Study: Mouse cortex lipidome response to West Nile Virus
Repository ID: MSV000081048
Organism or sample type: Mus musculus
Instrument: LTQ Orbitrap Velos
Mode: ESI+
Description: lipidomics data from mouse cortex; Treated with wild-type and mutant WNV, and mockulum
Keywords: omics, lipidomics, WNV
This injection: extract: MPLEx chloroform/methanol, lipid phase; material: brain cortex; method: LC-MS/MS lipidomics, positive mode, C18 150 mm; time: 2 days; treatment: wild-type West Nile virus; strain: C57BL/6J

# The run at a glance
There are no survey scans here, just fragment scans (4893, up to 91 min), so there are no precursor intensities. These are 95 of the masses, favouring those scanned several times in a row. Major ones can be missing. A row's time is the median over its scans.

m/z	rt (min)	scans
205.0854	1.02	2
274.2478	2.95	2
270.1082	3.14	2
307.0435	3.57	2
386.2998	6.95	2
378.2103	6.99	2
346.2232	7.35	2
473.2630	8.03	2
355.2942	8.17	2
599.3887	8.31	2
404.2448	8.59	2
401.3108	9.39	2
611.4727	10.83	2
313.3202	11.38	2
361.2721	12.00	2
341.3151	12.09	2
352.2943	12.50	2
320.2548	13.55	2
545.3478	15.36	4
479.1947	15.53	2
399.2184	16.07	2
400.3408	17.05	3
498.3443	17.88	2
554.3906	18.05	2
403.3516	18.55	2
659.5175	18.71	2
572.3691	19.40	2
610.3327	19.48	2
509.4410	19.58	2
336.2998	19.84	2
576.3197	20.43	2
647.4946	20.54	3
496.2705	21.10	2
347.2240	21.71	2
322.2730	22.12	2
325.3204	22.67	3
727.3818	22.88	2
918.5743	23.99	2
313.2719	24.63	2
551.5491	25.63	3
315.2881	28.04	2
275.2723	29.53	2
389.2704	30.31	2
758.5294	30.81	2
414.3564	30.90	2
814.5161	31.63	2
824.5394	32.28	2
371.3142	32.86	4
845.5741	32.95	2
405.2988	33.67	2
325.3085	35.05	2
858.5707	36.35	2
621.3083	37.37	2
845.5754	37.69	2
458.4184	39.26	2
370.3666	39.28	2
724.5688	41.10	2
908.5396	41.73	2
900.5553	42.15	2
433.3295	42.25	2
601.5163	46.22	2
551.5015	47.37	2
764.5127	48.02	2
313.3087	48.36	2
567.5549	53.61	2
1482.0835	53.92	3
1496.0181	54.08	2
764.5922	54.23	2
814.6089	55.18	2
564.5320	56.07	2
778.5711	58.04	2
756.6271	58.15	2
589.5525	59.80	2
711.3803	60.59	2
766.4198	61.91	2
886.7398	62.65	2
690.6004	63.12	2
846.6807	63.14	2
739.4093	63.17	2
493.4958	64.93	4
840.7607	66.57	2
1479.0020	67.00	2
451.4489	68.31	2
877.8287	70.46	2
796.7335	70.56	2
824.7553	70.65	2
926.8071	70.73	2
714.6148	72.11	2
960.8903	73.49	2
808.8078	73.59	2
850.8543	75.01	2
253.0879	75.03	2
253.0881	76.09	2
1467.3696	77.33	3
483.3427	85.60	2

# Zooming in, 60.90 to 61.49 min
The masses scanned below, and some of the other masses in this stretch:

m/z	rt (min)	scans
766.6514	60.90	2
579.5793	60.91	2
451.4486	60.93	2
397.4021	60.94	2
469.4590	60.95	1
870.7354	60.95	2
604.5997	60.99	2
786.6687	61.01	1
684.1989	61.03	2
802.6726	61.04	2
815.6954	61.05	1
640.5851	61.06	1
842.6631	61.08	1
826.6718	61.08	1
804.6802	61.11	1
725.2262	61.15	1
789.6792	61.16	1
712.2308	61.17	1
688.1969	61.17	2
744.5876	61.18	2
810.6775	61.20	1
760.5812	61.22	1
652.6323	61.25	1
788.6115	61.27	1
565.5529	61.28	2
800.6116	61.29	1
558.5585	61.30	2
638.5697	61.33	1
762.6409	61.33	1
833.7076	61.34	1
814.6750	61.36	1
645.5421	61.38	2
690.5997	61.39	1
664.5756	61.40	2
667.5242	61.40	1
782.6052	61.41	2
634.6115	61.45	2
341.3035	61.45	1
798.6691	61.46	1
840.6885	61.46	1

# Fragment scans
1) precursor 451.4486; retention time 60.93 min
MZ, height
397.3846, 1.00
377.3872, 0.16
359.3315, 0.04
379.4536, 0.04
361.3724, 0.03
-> Tentative composition C30H59O2+. This ion alone may not settle the call. Some main peaks are unassigned, so the spectrum may be mixed.

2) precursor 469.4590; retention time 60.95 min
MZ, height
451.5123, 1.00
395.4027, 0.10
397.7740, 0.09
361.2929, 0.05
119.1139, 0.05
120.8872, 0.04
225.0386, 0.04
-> Tentative composition C30H61O3+. This scan alone may not settle the call. Some main peaks are unassigned, so the spectrum may be mixed.

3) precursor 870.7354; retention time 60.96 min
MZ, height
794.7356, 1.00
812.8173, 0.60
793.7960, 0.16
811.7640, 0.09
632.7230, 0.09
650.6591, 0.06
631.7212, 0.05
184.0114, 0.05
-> Tentative composition C51H100NO9+. This scan alone may not settle the call.

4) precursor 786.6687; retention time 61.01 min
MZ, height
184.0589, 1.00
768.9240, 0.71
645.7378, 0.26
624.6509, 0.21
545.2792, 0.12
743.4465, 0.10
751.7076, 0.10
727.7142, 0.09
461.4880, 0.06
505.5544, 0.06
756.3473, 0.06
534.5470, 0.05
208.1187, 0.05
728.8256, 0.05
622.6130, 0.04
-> Tentative composition C46H90NO8+. What was isolated is the M+2 isotope of that ion.

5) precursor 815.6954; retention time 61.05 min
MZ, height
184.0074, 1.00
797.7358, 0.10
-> Tentative composition C47H96N2O6P+.

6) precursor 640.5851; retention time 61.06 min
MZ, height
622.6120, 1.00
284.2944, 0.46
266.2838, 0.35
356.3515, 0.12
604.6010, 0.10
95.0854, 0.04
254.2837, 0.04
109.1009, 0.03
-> Ion formula C39H78NO5+; adduct and structure open. Some main peaks are unassigned, so the spectrum may be mixed.

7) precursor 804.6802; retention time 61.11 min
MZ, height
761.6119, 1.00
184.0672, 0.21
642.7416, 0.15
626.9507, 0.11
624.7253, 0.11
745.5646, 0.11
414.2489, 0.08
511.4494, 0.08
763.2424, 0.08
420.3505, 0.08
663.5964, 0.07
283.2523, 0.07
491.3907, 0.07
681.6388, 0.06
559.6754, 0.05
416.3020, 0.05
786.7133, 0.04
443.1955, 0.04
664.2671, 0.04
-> Tentative composition C46H95NO7P+. Some main peaks are unassigned, so the spectrum may be mixed.

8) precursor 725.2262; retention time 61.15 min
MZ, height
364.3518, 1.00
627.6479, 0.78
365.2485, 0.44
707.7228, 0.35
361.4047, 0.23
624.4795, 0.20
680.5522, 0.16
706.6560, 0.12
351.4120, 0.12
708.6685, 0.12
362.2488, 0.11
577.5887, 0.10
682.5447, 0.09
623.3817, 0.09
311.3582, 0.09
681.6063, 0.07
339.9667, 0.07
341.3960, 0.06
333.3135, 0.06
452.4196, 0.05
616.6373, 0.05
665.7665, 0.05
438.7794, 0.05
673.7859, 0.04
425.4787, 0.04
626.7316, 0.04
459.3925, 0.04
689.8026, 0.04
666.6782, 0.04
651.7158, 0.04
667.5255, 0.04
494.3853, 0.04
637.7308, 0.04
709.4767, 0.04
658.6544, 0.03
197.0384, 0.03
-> Tentative composition C33H41O18+. This scan alone may not settle the call. Some main peaks are unassigned, so the spectrum may be mixed.

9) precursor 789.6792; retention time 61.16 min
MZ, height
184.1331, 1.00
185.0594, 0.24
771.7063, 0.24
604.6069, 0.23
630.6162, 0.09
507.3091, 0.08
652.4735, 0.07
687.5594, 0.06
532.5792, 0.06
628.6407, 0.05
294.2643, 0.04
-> Likely formula C45H93N2O6P ([M+H]+, ion C45H94N2O6P+). This scan alone may not settle the call.
Peaks:
184.1331 C10H18NO2+
185.0594 C12H9O2+
532.5792 C37H74N+
628.6407 C43H82NO+
630.6162 C42H80NO2+

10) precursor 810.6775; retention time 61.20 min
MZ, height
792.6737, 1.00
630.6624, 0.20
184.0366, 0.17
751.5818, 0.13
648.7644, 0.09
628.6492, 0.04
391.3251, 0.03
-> Tentative composition C48H92NO8+. This scan alone may not settle the call.

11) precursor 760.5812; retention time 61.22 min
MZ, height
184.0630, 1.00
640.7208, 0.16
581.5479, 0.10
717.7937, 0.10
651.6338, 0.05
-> Ion formula C42H83NO8P+; adduct and structure open. This scan alone may not settle the call.

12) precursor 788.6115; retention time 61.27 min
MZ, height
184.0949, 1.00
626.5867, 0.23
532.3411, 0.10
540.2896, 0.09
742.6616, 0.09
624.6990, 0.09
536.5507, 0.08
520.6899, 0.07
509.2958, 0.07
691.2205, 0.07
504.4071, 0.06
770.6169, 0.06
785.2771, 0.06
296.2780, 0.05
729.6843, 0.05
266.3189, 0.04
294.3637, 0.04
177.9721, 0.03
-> Tentative composition C44H87NO8P+. This scan alone may not settle the call.

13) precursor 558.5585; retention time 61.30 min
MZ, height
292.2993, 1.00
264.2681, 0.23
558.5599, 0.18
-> Likely formula C38H75NO3 ([M+H-2H2O]+, ion C38H72NO+).
Peaks:
264.2681 C18H34N+
292.2993 C20H38N+
558.5599 C38H72NO+ (precursor)

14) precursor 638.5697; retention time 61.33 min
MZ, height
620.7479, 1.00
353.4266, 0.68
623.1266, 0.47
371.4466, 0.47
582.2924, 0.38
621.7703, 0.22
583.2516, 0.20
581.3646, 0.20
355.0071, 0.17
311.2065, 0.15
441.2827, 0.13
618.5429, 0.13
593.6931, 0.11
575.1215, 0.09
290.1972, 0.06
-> Tentative composition C39H76NO5+. This scan alone may not settle the call. Some main peaks are unassigned, so the spectrum may be mixed.

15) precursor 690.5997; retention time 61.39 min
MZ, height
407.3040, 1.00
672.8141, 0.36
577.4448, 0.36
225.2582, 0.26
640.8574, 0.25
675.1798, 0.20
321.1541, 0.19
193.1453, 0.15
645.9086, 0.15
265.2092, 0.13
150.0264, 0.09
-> Tentative composition C43H80NO5+. This scan alone may not settle the call.

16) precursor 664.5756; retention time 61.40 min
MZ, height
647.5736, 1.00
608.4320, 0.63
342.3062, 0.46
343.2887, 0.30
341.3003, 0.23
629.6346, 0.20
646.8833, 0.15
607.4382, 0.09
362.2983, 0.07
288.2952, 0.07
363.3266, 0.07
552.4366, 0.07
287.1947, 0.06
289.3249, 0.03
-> Tentative composition C41H76NO5+. What was isolated is the M+2 isotope of that ion.

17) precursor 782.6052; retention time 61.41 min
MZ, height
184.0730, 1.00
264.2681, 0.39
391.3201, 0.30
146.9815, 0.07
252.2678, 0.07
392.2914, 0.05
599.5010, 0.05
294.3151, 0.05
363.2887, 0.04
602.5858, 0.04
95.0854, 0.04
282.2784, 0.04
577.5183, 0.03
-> Tentative composition C45H85NO7P+.
Peaks:
184.0730 C5H15NO4P+
252.2678 C17H34N+
264.2681 C18H34N+
294.3151 C20H40N+
363.2887 C23H39O3+
391.3201 C25H43O3+
392.2914 C20H43NO4P+
599.5010 C39H67O4+

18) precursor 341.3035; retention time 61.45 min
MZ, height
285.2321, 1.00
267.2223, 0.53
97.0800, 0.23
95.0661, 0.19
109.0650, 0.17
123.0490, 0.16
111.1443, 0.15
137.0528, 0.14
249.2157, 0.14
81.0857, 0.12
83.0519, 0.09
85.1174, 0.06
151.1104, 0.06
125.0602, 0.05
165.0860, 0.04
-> Tentative composition C21H41O3+. This scan alone may not settle the call. Some main peaks are unassigned, so the spectrum may be mixed.

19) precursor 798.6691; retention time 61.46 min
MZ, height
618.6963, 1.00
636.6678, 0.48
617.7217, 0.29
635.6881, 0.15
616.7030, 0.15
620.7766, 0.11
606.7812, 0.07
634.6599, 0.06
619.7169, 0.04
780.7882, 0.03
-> Ion formula C47H90NO8+; adduct and structure open. What was isolated is the M+2 isotope of that ion.

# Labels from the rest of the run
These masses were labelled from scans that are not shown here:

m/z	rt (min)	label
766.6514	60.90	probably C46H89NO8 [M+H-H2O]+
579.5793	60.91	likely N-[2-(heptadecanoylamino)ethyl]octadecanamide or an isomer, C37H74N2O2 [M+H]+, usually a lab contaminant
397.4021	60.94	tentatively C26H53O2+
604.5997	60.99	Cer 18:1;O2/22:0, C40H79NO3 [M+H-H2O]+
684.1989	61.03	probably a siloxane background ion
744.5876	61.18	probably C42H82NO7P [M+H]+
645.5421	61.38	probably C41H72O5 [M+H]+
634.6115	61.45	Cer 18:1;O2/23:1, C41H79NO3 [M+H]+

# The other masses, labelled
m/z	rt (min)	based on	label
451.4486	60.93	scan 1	tentatively C30H59O2+ (the spectrum may be mixed)
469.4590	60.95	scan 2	tentatively C30H61O3+ (the spectrum may be mixed)
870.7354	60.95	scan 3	tentatively C51H100NO9+
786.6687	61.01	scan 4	perhaps an isotope peak of C46H90NO8+
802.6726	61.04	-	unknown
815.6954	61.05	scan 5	tentatively C47H96N2O6P+
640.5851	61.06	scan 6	probably C39H78NO5+ (the spectrum may be mixed)
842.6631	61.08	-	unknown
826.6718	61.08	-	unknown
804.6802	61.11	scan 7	tentatively C46H95NO7P+ (the spectrum may be mixed)
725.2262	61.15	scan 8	tentatively C33H41O18+ (the spectrum may be mixed)
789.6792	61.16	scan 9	probably C45H93N2O6P [M+H]+
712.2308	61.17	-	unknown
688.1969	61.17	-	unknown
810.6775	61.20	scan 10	tentatively C48H92NO8+
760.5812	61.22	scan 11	probably C42H83NO8P+
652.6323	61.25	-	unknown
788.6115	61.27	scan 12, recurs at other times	tentatively C44H87NO8P+ (perhaps background, or a peak's tail)
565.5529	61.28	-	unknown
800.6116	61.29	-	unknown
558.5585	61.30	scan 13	probably C38H75NO3 [M+H-2H2O]+
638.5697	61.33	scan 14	tentatively C39H76NO5+ (the spectrum may be mixed)
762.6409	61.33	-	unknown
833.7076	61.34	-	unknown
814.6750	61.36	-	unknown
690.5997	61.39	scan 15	tentatively C43H80NO5+
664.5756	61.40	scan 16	perhaps an isotope peak of C41H76NO5+
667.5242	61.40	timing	probably [M+Na]+ of the molecule that gives 645.5421 (C41H72O5)
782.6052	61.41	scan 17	tentatively C45H85NO7P+
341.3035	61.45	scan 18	tentatively C21H41O3+ (the spectrum may be mixed)
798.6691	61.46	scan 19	perhaps an isotope peak of C47H90NO8+
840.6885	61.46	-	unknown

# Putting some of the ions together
- At 61.38 min, 2 masses probably come from one molecule, C41H72O5: 645.5421 [M+H]+ and 667.5242 [M+Na]+.